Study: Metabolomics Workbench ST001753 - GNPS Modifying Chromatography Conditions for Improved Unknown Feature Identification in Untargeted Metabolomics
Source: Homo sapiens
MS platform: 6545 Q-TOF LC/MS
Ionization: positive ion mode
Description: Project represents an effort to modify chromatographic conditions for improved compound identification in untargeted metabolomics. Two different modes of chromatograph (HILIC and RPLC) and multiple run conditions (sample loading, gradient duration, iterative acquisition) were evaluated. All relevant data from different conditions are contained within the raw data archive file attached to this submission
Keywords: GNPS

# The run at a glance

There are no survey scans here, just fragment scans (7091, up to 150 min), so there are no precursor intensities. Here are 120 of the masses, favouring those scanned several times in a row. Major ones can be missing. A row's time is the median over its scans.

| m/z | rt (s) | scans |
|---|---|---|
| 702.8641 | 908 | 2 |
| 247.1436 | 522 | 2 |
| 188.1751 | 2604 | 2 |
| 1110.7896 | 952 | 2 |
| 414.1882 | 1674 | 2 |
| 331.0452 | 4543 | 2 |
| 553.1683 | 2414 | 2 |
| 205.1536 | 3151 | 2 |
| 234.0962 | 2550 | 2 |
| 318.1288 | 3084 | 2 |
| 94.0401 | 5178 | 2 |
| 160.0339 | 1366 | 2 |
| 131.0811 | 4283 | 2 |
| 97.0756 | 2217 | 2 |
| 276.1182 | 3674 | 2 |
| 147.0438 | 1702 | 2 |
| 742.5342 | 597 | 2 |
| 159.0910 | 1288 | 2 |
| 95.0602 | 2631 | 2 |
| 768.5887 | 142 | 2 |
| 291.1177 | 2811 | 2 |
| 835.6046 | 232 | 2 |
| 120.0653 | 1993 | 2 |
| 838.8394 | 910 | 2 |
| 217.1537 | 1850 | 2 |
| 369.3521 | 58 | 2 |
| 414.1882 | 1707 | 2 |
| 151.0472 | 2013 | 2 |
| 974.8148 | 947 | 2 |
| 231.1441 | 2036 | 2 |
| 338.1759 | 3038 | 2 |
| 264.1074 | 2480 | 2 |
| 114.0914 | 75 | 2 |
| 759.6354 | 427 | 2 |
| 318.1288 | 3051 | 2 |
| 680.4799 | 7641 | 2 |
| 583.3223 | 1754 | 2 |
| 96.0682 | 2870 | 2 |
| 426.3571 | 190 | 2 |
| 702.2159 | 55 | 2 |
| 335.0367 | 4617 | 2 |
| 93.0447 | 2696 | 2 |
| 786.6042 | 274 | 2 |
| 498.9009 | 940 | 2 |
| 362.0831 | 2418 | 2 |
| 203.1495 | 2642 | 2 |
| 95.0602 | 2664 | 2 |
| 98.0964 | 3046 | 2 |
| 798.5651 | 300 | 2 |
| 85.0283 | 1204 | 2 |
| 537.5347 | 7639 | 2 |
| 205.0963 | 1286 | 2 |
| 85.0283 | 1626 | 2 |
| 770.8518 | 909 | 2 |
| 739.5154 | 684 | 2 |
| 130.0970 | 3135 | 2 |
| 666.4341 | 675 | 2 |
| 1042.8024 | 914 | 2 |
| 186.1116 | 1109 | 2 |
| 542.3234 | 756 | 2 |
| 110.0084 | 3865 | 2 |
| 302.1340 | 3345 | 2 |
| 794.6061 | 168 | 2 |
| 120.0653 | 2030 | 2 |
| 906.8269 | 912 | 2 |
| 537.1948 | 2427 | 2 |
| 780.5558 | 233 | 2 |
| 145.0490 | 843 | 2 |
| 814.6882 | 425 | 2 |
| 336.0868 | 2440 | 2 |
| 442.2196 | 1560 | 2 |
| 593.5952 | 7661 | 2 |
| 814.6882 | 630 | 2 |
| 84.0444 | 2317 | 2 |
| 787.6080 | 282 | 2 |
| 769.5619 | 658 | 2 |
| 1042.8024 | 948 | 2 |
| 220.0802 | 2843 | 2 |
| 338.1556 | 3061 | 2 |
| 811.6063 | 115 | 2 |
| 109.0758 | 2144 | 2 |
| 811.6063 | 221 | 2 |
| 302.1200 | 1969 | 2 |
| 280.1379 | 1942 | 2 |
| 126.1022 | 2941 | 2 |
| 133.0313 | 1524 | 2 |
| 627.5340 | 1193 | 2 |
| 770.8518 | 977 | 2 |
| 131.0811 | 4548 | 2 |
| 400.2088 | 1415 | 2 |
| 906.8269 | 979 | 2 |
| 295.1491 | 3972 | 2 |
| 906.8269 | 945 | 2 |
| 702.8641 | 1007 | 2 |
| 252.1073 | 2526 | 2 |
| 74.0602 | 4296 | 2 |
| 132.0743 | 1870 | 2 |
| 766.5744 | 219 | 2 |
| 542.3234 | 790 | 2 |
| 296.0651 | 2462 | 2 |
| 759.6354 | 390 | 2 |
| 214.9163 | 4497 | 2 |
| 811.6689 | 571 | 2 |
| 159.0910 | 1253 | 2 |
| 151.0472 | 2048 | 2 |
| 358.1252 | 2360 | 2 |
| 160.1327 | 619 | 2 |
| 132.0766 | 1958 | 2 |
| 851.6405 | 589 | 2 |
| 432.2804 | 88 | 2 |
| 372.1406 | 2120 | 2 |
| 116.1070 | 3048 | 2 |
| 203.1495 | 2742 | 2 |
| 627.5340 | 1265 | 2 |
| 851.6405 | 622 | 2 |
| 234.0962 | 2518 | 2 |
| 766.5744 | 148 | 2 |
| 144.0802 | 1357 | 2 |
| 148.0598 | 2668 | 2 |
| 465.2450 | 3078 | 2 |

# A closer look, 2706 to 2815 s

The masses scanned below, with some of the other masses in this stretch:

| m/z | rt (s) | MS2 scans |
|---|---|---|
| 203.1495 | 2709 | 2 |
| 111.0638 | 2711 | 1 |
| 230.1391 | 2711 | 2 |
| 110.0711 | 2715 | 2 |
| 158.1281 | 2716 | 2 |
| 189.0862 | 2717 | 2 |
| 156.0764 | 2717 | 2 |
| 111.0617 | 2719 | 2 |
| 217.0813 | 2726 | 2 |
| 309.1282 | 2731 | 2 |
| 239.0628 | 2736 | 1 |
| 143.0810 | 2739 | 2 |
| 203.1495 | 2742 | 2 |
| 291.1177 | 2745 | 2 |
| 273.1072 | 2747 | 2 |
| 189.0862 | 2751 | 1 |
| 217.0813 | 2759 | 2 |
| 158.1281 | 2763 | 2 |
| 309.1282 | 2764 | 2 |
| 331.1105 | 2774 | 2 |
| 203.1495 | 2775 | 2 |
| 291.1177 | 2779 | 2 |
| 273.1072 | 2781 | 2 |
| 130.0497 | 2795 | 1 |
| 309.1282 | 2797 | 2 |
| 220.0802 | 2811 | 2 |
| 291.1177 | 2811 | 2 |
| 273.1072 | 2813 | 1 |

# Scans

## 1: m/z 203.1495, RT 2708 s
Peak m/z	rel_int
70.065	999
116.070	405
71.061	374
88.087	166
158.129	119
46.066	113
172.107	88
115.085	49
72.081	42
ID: Ion C8H19N4O2+, likely [M+H]+ of C8H18N4O2; structure open. (p = 0.98). Likely class: Carboxylic acids and derivatives.
Fragment ions: 46.066: C2H8N+ (loss of C6H11N3O2) | 70.065: C4H8N+ (loss of C4H11N3O2) | 71.061: C3H7N2+ (loss of C5H12N2O2) | 72.081: C4H10N+ (loss of C4H9N3O2) | 88.087: C3H10N3+ (loss of C5H9NO2) | 115.085: C5H11N2O+ (loss of C3H8N2O) | 116.070: C5H10NO2+ (loss of C3H9N3) | 158.129: C7H16N3O+ (loss of CH3NO) | 172.107: C7H14N3O2+ (loss of CH5N)

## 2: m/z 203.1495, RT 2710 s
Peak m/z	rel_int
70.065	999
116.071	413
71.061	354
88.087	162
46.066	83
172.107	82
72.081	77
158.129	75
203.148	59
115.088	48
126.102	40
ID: Ion C8H19N4O2+, likely [M+H]+ of C8H18N4O2; structure open. (p = 0.98). Likely class: Carboxylic acids and derivatives.
Fragment ions: 46.066: C2H8N+ (loss of C6H11N3O2) | 70.065: C4H8N+ (loss of C4H11N3O2) | 71.061: C3H7N2+ (loss of C5H12N2O2) | 72.081: C4H10N+ (loss of C4H9N3O2) | 88.087: C3H10N3+ (loss of C5H9NO2) | 115.088: C5H11N2O+ (loss of C3H8N2O) | 116.071: C5H10NO2+ (loss of C3H9N3) | 126.102: C6H12N3+ (loss of C2H7NO2) | 158.129: C7H16N3O+ (loss of CH3NO) | 172.107: C7H14N3O2+ (loss of CH5N) | 203.148: C8H19N4O2+ precursor

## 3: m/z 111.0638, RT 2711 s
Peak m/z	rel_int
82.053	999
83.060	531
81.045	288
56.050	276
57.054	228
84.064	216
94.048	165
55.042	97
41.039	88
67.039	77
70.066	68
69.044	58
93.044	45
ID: Unknown.

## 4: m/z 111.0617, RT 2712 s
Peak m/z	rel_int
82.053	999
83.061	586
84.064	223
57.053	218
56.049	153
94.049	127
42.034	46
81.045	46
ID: No annotation.

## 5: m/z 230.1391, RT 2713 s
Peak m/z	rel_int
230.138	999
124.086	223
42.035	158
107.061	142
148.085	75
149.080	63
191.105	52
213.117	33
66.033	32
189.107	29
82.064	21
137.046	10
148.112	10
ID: The ion is C12H16N5+. (p = 0.94). Likely class: Diazines.
Fragment ions: 42.035: C2H4N+ (loss of C10H12N4) | 66.033: C4H4N+ (loss of C8H12N4) | 82.064: C5H8N+ (loss of C7H8N4) | 107.061: C6H7N2+ (loss of C6H9N3) | 124.086: C6H10N3+ (loss of C6H6N2) | 148.112: C10H14N+ (loss of C2H2N4) | 230.138: C12H16N5+ precursor

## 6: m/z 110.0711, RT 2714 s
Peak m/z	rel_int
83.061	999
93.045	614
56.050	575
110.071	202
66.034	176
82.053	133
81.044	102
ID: The ion is C5H8N3+. (p = 1.00).
Fragment ions: 56.050: C3H6N+ (loss of C2H2N2) | 66.034: C4H4N+ (loss of CH4N2) | 81.044: C4H5N2+ (loss of CH3N) | 83.061: C4H7N2+ (loss of HCN) | 93.045: C5H5N2+ (loss of NH3) | 110.071: C5H8N3+ precursor

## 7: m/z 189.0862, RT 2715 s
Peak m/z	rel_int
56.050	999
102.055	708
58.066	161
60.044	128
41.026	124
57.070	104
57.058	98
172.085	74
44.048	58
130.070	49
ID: Ion C7H13N2O4+, likely [M+H]+ of C7H12N2O4; structure open. (p = 0.80). Likely class: Carboxylic acids and derivatives.
Ranked candidates for C7H12N2O4 [M+H]+: 2-[3-(carboxymethyl)imidazolidin-1-yl]acetic acid, O=C(O)CN1CCN(CC(=O)O)C1: 14% | something else: 86%
Fragment ions: 56.050: C3H6N+ (loss of C4H7NO4) | 57.070: C4H9+ (loss of C3H4N2O4) | 58.066: C3H8N+ (loss of C4H5NO4) | 60.044: C2H6NO+ (loss of C5H7NO3) | 102.055: C4H8NO2+ (loss of C3H5NO2)

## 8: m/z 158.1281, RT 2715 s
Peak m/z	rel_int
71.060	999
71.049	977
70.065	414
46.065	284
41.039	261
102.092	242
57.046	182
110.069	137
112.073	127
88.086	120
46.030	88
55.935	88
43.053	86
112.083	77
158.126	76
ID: Ion C7H16N3O+, likely [M+H]+ of C7H15N3O; structure open. (p = 0.86).
Fragment ions: 41.039: C3H5+ (loss of C4H11N3O) | 43.053: C3H7+ (loss of C4H9N3O) | 46.065: C2H8N+ (loss of C5H8N2O) | 57.046: C2H5N2+ (loss of C5H11NO) | 70.065: C4H8N+ (loss of C3H8N2O) | 71.049: C4H7O+ (loss of C3H9N3) | 71.060: C3H7N2+ (loss of C4H9NO) | 88.086: C3H10N3+ (loss of C4H6O) | 102.092: C5H12NO+ (loss of C2H4N2)

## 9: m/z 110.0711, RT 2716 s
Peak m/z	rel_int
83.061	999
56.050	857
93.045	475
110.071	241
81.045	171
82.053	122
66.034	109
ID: The ion is C5H8N3+. (p = 1.00).
Fragment ions: 56.050: C3H6N+ (loss of C2H2N2) | 66.034: C4H4N+ (loss of CH4N2) | 81.045: C4H5N2+ (loss of CH3N) | 83.061: C4H7N2+ (loss of HCN) | 93.045: C5H5N2+ (loss of NH3) | 110.071: C5H8N3+ precursor

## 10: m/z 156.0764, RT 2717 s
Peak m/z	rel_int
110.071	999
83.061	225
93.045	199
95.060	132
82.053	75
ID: [M+H]+ of histidine (C6H9N3O2); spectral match. NC(Cc1c[nH]cn1)C(=O)O A positional isomer or stereoisomer could give the same spectrum. Compound class: Organic acids and derivatives / Carboxylic acids and derivatives.
Fragment ions: 83.061: C4H7N2+ (piece *Cc1c[nH]cn1) | 93.045: C5H5N2+ (loss of CH5NO2) | 95.060: C5H7N2+ (loss of CH3NO2) | 110.071: C5H8N3+ histidine immonium

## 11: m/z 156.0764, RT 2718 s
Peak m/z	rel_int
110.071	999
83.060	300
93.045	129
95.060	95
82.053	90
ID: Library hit: histidine; C6H9N3O2; [M+H]+; NC(Cc1c[nH]cn1)C(=O)O. A positional isomer or stereoisomer could give the same spectrum. (Carboxylic acids and derivatives).
Fragment ions: 83.060: C4H7N2+ (piece *Cc1c[nH]cn1) | 93.045: C5H5N2+ (loss of CH5NO2) | 95.060: C5H7N2+ (loss of CH3NO2) | 110.071: C5H8N3+ histidine immonium

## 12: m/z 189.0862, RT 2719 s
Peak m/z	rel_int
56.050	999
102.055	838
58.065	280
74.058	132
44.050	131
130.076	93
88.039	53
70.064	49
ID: Ion C7H13N2O4+, likely [M+H]+ of C7H12N2O4; structure open. (p = 0.83). Likely class: Carboxylic acids and derivatives.
Ranked candidates for C7H12N2O4 [M+H]+: 2-[3-(carboxymethyl)imidazolidin-1-yl]acetic acid, O=C(O)CN1CCN(CC(=O)O)C1: 15% | something else: 85%
Fragment ions: 44.050: C2H6N+ (loss of C5H7NO4) | 56.050: C3H6N+ (loss of C4H7NO4) | 58.065: C3H8N+ (loss of C4H5NO4) | 70.064: C4H8N+ (loss of C3H5NO4) | 88.039: C3H6NO2+ (loss of C4H7NO2) | 102.055: C4H8NO2+ (loss of C3H5NO2)

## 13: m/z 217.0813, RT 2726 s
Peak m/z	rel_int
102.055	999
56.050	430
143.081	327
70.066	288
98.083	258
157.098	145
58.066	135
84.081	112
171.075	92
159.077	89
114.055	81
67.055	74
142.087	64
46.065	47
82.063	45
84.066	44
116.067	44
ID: Ion C8H13N2O5+, likely [M+H]+ of C8H12N2O5; structure open. (p = 0.91). Likely class: Carboxylic acids and derivatives.
Ranked candidates: 2-[4-(carboxymethyl)-3-oxopiperazin-1-yl]acetic acid, O=C(O)CN1CCN(CC(=O)O)C(=O)C1 as [M+H]+: 32% | Ethylenediaminetriacetic acid, O=C(O)CNCCN(CC(=O)O)CC(=O)O as [M+H-H2O]+: 10% | something else: 58%
Fragment ions: 46.065: C2H8N+ (loss of C6H5NO5) | 56.050: C3H6N+ (loss of C5H7NO5) | 58.066: C3H8N+ (loss of C5H5NO5) | 67.055: C5H7+ (loss of C3H6N2O5) | 70.066: C4H8N+ (loss of C4H5NO5) | 84.081: C5H10N+ (loss of C3H3NO5) | 102.055: C4H8NO2+ (loss of C4H5NO3) | 114.055: C5H8NO2+ (loss of C3H5NO3) | 142.087: C7H12NO2+ (loss of CHNO3) | 143.081: C6H11N2O2+ (loss of C2H2O3) | 159.077: C6H11N2O3+ (loss of C2H2O2) | 171.075: C7H11N2O3+ (loss of CH2O2)

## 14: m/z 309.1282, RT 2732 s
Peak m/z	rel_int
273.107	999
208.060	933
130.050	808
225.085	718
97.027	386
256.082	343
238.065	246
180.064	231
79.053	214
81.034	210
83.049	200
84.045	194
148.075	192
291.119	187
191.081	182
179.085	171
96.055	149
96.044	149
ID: Tentatively NC(=O)CCC(NCC(=O)C(O)C(O)C(O)CO)C(=O)O or a related isomer (C11H20N2O8, [M+H]+). (p = 0.52). Likely class: Carboxylic acids and derivatives.
Ranked candidates for C11H20N2O8 [M+H]+: NC(=O)CCC(NCC(=O)C(O)C(O)C(O)CO)C(=O)O: 26% | NC(=O)CCC(NC(C=O)C(O)C(O)C(O)CO)C(=O)O (in silico): 3% | something else: 71%
Fragment ions: 79.053: C6H7+ | 81.034: C5H5O+ | 83.049: C5H7O+ | 84.045: C4H6NO+ | 96.044: C5H6NO+ | 97.027: C5H5O2+ | 130.050: C5H8NO3+ (loss of C6H13NO5) | 148.075: C9H10NO+ | 180.064: C9H10NO3+ | 191.081: C10H11N2O2+ | 208.060: C10H10NO4+ | 256.082: C11H14NO6+ (loss of 2 H2O + NH3) | 273.107: C11H17N2O6+ (loss of 2 H2O) | 291.119: C11H19N2O7+ (loss of H2O)

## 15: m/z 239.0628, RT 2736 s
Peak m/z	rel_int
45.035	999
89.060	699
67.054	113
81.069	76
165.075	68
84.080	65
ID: Ion C8H12N2NaO5+, likely [M+Na]+ of C8H12N2O5; structure open. Another ion of the same compound would help confirm this. (p = 0.78).
Fragment ions: 45.035: C2H5O+ (loss of C6H7N2NaO4) | 67.054: C5H7+ (loss of C3H5N2NaO5) | 81.069: C6H9+ (loss of C2H3N2NaO5) | 84.080: C5H10N+ (loss of C3H2NNaO5) | 89.060: C4H9O2+ (loss of C4H3N2NaO3)

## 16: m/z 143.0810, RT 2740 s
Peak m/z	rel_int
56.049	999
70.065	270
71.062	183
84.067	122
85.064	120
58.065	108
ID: [M+H]+ of C6H10N2O2; best candidate, uncertain: 1,5,6,7,8,8a-hexahydro-[1,3]oxazolo[3,4-a]pyrazin-3-one, O=C1OCC2CNCCN12. (p = 0.61).
Ranked candidates for C6H10N2O2 [M+H]+: 1,5,6,7,8,8a-hexahydro-[1,3]oxazolo[3,4-a]pyrazin-3-one, O=C1OCC2CNCCN12: 61% | something else: 39%
Fragment ions: 56.049: C3H6N+ (loss of C3H5NO2) | 58.065: C3H8N+ (loss of C3H3NO2) | 70.065: C4H8N+ (loss of C2H3NO2) | 85.064: C5H9O+ (loss of CH2N2O)

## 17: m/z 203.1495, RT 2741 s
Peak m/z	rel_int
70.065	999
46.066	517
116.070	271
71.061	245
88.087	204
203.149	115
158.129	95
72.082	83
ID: Ion C8H19N4O2+, likely [M+H]+ of C8H18N4O2; structure open. (p = 0.99).
Fragment ions: 46.066: C2H8N+ (loss of C6H11N3O2) | 70.065: C4H8N+ (loss of C4H11N3O2) | 71.061: C3H7N2+ (loss of C5H12N2O2) | 72.082: C4H10N+ (loss of C4H9N3O2) | 88.087: C3H10N3+ (loss of C5H9NO2) | 116.070: C5H10NO2+ (loss of C3H9N3) | 158.129: C7H16N3O+ (loss of CH3NO) | 203.149: C8H19N4O2+ precursor

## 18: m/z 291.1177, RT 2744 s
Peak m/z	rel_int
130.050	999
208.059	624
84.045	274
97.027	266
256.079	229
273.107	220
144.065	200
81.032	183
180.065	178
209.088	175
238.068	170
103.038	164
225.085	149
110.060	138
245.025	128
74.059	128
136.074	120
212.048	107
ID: The ion is C11H19N2O7+. (p = 0.99). Likely class: Carboxylic acids and derivatives.
Ranked candidates: Chrysopine, NC(=O)CCC1NCC2(OCC(O)C(O)C2O)OC1=O as [M+H]+: 12% | NC(=O)CCC(NCC(=O)C(O)C(O)C(O)CO)C(=O)O as [M+H-H2O]+: 12% | something else: 76%
Fragment ions: 74.059: C3H8NO+ | 81.032: C5H5O+ | 84.045: C4H6NO+ | 103.038: C4H7O3+ (loss of C7H12N2O4) | 110.060: C6H8NO+ (loss of C5H11NO6) | 130.050: C5H8NO3+ (loss of C6H11NO4) | 144.065: C6H10NO3+ (loss of C5H9NO4) | 180.065: C9H10NO3+ | 208.059: C10H10NO4+ | 225.085: C10H13N2O4+ | 273.107: C11H17N2O6+ (loss of H2O)

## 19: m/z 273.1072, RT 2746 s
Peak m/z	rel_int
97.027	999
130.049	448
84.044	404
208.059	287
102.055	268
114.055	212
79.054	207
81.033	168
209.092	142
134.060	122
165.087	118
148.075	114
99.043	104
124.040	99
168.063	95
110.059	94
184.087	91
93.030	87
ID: Ion C11H17N2O6+, likely [M+H]+ of C11H16N2O6; structure open. (p = 0.75).
Fragment ions: 79.054: C6H7+ (loss of C5H10N2O6) | 81.033: C5H5O+ (loss of C6H12N2O5) | 84.044: C4H6NO+ (loss of C7H11NO5) | 99.043: C5H7O2+ (loss of C6H10N2O4) | 102.055: C4H8NO2+ (loss of C7H9NO4) | 114.055: C5H8NO2+ (loss of C6H9NO4) | 124.040: C6H6NO2+ (loss of C5H11NO4) | 130.049: C5H8NO3+ (loss of C6H9NO3) | 134.060: C8H8NO+ (loss of C3H9NO5) | 148.075: C9H10NO+ (loss of C2H7NO5) | 165.087: C5H13N2O4+ (loss of C6H4O2) | 208.059: C10H10NO4+ | 209.092: C10H13N2O3+ (loss of CH2O2 + H2O)

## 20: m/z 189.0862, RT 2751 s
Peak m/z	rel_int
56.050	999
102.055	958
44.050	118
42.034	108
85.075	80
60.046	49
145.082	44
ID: Ion C7H13N2O4+, likely [M+H]+ of C7H12N2O4; structure open. (p = 0.80). Likely class: Carboxylic acids and derivatives.
Ranked candidates for C7H12N2O4 [M+H]+: 2-[3-(carboxymethyl)imidazolidin-1-yl]acetic acid, O=C(O)CN1CCN(CC(=O)O)C1: 14% | something else: 86%
Fragment ions: 42.034: C2H4N+ (loss of C5H9NO4) | 44.050: C2H6N+ (loss of C5H7NO4) | 56.050: C3H6N+ (loss of C4H7NO4) | 85.075: C4H9N2+ (loss of C3H4O4) | 102.055: C4H8NO2+ (loss of C3H5NO2)

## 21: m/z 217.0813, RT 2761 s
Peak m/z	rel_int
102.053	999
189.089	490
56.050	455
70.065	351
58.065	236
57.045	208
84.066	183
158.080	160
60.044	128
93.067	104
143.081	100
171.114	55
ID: Ion C8H13N2O5+, likely [M+H]+ of C8H12N2O5; structure open.

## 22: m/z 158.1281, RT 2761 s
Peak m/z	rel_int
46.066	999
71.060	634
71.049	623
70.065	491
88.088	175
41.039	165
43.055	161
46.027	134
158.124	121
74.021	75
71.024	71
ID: Ion C7H16N3O+, likely [M+H]+ of C7H15N3O; structure open. (p = 0.83).
Fragment ions: 41.039: C3H5+ (loss of C4H11N3O) | 43.055: C3H7+ (loss of C4H9N3O) | 46.066: C2H8N+ (loss of C5H8N2O) | 70.065: C4H8N+ (loss of C3H8N2O) | 71.024: C2H3N2O+ (loss of C5H13N) | 71.049: C4H7O+ (loss of C3H9N3) | 71.060: C3H7N2+ (loss of C4H9NO) | 88.088: C3H10N3+ (loss of C4H6O)

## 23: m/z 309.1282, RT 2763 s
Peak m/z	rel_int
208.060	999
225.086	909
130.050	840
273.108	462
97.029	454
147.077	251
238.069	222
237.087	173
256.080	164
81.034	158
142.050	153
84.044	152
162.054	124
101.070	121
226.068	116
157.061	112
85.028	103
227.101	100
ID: Tentatively NC(=O)CCC(NCC(=O)C(O)C(O)C(O)CO)C(=O)O or a related isomer (C11H20N2O8, [M+H]+). (p = 0.52). Likely class: Carboxylic acids and derivatives.
Ranked candidates for C11H20N2O8 [M+H]+: NC(=O)CCC(NCC(=O)C(O)C(O)C(O)CO)C(=O)O: 27% | NC(=O)CCC(NC(C=O)C(O)C(O)C(O)CO)C(=O)O (in silico): 3% | something else: 70%
Fragment ions: 81.034: C5H5O+ | 84.044: C4H6NO+ | 85.028: C4H5O2+ | 97.029: C5H5O2+ | 101.070: C4H9N2O+ | 130.050: C5H8NO3+ (loss of C6H13NO5) | 142.050: C6H8NO3+ (loss of C5H13NO5) | 147.077: C5H11N2O3+ (loss of C6H10O5) | 157.061: C6H9N2O3+ (loss of C5H12O5) | 162.054: C9H8NO2+ | 208.060: C10H10NO4+ | 225.086: C10H13N2O4+ | 227.101: C10H15N2O4+ | 237.087: C11H13N2O4+ | 238.069: C11H12NO5+ | 256.080: C11H14NO6+ (loss of 2 H2O + NH3) | 273.108: C11H17N2O6+ (loss of 2 H2O)

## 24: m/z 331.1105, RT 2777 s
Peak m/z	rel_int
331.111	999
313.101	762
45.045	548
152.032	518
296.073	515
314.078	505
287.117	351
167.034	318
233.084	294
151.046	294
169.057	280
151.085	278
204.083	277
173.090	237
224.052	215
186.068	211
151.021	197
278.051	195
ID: Ion C11H20N2NaO8+, likely [M+Na]+ of C11H20N2O8; structure open. A better scan would help confirm this. (p = 0.76).
Fragment ions: 151.085: C6H12N2NaO+ (loss of C5H8O7) | 152.032: C5H7NNaO3+ (loss of C6H13NO5) | 167.034: C8H7O4+ | 173.090: C5H14N2NaO3+ (loss of C6H6O5) | 204.083: C6H15NNaO5+ (loss of C5H5NO3) | 224.052: C8H11NNaO5+ (loss of C3H9NO3) | 313.101: C11H18N2NaO7+ (loss of H2O) | 331.111: C11H20N2NaO8+ precursor

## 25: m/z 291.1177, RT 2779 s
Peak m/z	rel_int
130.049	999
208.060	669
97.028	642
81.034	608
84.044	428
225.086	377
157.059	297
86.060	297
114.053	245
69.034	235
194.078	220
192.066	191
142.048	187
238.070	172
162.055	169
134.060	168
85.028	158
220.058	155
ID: Ion C11H19N2O7+, likely [M+H]+ of C11H18N2O7; structure open. (p = 0.71). Likely class: Carboxylic acids and derivatives.
Ranked candidates: Chrysopine, NC(=O)CCC1NCC2(OCC(O)C(O)C2O)OC1=O as [M+H]+: 17% | NC(=O)CCC(NCC(=O)C(O)C(O)C(O)CO)C(=O)O as [M+H-H2O]+: 17% | something else: 66%
Fragment ions: 69.034: C4H5O+ | 81.034: C5H5O+ | 84.044: C4H6NO+ | 85.028: C4H5O2+ | 86.060: C4H8NO+ | 97.028: C5H5O2+ (loss of C6H14N2O5) | 130.049: C5H8NO3+ (loss of C6H11NO4) | 134.060: C8H8NO+ | 162.055: C9H8NO2+ | 192.066: C10H10NO3+ | 208.060: C10H10NO4+ | 225.086: C10H13N2O4+ | 238.070: C11H12NO5+ (loss of 2 H2O + NH3)

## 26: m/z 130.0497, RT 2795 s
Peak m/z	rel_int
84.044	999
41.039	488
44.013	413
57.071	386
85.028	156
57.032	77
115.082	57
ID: Ion C5H8NO3+, likely [M+H]+ of C5H7NO3; structure open. (p = 0.83).
Ranked candidates: Pyroglutamic acid, O=C1CCC(C(=O)O)N1 as [M+H]+: 13% | [(2R)-5-oxopyrrolidin-2-yl] formate, O=COC1CCC(=O)N1 as [M+H]+: 8% | glutamic acid, NC(CCC(=O)O)C(=O)O as [M+H-H2O]+: 4% | 2-(3-oxoaziridin-2-yl)propanoic acid, CC(C(=O)O)C1NC1=O as [M+H]+: 3% | something else: 72%
Fragment ions: 41.039: C3H5+ (loss of C2H3NO3) | 44.013: CH2NO+ (loss of C4H6O2) | 84.044: C4H6NO+ (loss of CH2O2) | 85.028: C4H5O2+ (loss of CH3NO)

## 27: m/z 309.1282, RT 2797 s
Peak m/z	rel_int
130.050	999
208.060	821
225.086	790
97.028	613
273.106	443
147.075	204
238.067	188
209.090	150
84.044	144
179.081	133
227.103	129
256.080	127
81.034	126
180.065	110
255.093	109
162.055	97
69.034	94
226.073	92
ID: Tentatively NC(=O)CCC(NCC(=O)C(O)C(O)C(O)CO)C(=O)O or a related isomer (C11H20N2O8, [M+H]+). (p = 0.52). Likely class: Carboxylic acids and derivatives.
Ranked candidates for C11H20N2O8 [M+H]+: NC(=O)CCC(NCC(=O)C(O)C(O)C(O)CO)C(=O)O: 27% | NC(=O)CCC(NC(C=O)C(O)C(O)C(O)CO)C(=O)O (in silico): 3% | something else: 70%
Fragment ions: 69.034: C4H5O+ | 81.034: C5H5O+ | 84.044: C4H6NO+ | 97.028: C5H5O2+ | 130.050: C5H8NO3+ (loss of C6H13NO5) | 147.075: C5H11N2O3+ (loss of C6H10O5) | 162.055: C9H8NO2+ | 179.081: C9H11N2O2+ | 180.065: C9H10NO3+ | 208.060: C10H10NO4+ | 209.090: C10H13N2O3+ | 225.086: C10H13N2O4+ | 227.103: C10H15N2O4+ | 256.080: C11H14NO6+ (loss of 2 H2O + NH3) | 273.106: C11H17N2O6+ (loss of 2 H2O)

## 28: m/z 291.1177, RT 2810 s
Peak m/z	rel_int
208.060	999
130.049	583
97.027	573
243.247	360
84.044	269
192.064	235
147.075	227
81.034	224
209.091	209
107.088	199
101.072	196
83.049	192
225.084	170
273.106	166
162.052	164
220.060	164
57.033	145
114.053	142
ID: Tentative composition C11H19N2O7+. (p = 0.59). Likely class: Carboxylic acids and derivatives.
Fragment ions: 57.033: C3H5O+ | 81.034: C5H5O+ | 83.049: C5H7O+ | 84.044: C4H6NO+ | 130.049: C5H8NO3+ (loss of C6H11NO4) | 208.060: C10H10NO4+ | 209.091: C10H13N2O3+ | 220.060: C11H10NO4+

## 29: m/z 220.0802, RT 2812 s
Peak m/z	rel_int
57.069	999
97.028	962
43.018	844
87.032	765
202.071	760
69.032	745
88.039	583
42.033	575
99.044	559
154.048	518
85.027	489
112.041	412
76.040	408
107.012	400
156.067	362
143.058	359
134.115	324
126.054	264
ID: The ion is C8H14NO6+. (p = 0.97).
Ranked candidates for C8H15NO7 [M+H-H2O]+: O=CC(NCC(=O)O)C(O)C(O)C(O)CO: 21% | something else: 79%
Fragment ions: 42.033: C2H4N+ (loss of C6H10O6) | 43.018: C2H3O+ (loss of C6H11NO5) | 57.069: C4H9+ (loss of C4H5NO6) | 69.032: C4H5O+ (loss of C4H9NO5) | 76.040: C2H6NO2+ (loss of C6H8O4) | 88.039: C3H6NO2+ (loss of C5H8O4) | 97.028: C5H5O2+ (loss of C3H9NO4) | 99.044: C5H7O2+ (loss of C3H7NO4) | 126.054: C6H8NO2+ (loss of C2H6O4) | 202.071: C8H12NO5+ (loss of H2O)

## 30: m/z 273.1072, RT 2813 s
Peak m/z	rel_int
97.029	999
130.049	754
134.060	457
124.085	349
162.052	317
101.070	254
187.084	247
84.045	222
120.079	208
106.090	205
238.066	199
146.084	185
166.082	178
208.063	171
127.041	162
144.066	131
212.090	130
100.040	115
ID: Tentative composition C11H17N2O6+. (p = 0.57). Likely class: Carboxylic acids and derivatives.
Fragment ions: 84.045: C4H6NO+ (loss of C7H11NO5) | 97.029: C5H5O2+ (loss of C6H12N2O4) | 100.040: C4H6NO2+ (loss of C7H11NO4) | 101.070: C4H9N2O+ (loss of C7H8O5) | 120.079: C8H10N+ (loss of C3H7NO6) | 127.041: C9H5N+• | 130.049: C5H8NO3+ (loss of C6H9NO3) | 134.060: C8H8NO+ (loss of C3H9NO5) | 144.066: C6H10NO3+ (loss of C5H7NO3) | 146.084: C9H10N2+• | 212.090: C10H14NO4+ (loss of CH3NO2)

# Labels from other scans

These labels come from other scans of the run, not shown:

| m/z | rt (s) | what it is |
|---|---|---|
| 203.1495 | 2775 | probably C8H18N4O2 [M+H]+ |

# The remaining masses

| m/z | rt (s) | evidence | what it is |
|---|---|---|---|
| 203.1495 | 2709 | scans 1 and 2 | probably C8H18N4O2 [M+H]+ |
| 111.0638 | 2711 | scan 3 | not assigned |
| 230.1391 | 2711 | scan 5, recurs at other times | C12H16N5+ (perhaps background, or a peak's tail) |
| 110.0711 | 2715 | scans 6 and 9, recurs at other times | C5H8N3+ (perhaps background, or a peak's tail) |
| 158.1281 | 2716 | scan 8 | probably C7H15N3O [M+H]+ |
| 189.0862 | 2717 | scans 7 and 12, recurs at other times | probably C7H12N2O4 [M+H]+ (perhaps background, or a peak's tail) |
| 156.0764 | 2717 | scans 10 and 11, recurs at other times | putatively histidine, C6H9N3O2 [M+H]+ (perhaps background, or a peak's tail) |
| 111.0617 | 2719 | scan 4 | not assigned |
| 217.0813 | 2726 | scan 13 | probably C8H12N2O5 [M+H]+ |
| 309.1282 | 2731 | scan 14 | tentatively NC(=O)CCC(NCC(=O)C(O)C(O)C(O)CO)C(=O)O or an isomer, C11H20N2O8 [M+H]+ |
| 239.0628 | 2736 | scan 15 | probably C8H12N2O5 [M+Na]+ |
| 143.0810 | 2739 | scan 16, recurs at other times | tentatively 1,5,6,7,8,8a-hexahydro-[1,3]oxazolo[3,4-a]pyrazin-3-one, C6H10N2O2 [M+H]+ (perhaps background, or a peak's tail) |
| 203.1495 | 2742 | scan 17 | probably C8H18N4O2 [M+H]+ |
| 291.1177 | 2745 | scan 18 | C11H19N2O7+ |
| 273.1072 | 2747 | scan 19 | probably C11H16N2O6 [M+H]+ |
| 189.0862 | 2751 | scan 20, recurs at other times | probably C7H12N2O4 [M+H]+ (perhaps background, or a peak's tail) |
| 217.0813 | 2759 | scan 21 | probably C8H12N2O5 [M+H]+ |
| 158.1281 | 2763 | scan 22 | probably C7H15N3O [M+H]+ |
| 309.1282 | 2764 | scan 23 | tentatively NC(=O)CCC(NCC(=O)C(O)C(O)C(O)CO)C(=O)O or an isomer, C11H20N2O8 [M+H]+ |
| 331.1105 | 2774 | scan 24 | probably C11H20N2O8 [M+Na]+ |
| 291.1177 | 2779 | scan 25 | probably C11H18N2O7 [M+H]+ |
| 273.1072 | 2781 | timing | probably [M+H-H2O]+ of the molecule that gives 291.1177 (C11H18N2O7) |
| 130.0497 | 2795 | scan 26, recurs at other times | probably C5H7NO3 [M+H]+ (perhaps background, or a peak's tail) |
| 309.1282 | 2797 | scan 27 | tentatively NC(=O)CCC(NCC(=O)C(O)C(O)C(O)CO)C(=O)O or an isomer, C11H20N2O8 [M+H]+ |
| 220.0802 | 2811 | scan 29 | C8H14NO6+ |
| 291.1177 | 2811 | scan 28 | tentatively C11H19N2O7+ |
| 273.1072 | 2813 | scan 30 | tentatively C11H17N2O6+ |

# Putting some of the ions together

- At 2779 s, 2 masses probably come from one molecule, C11H18N2O7: 291.1177 [M+H]+ and 273.1072 [M+H-H2O]+.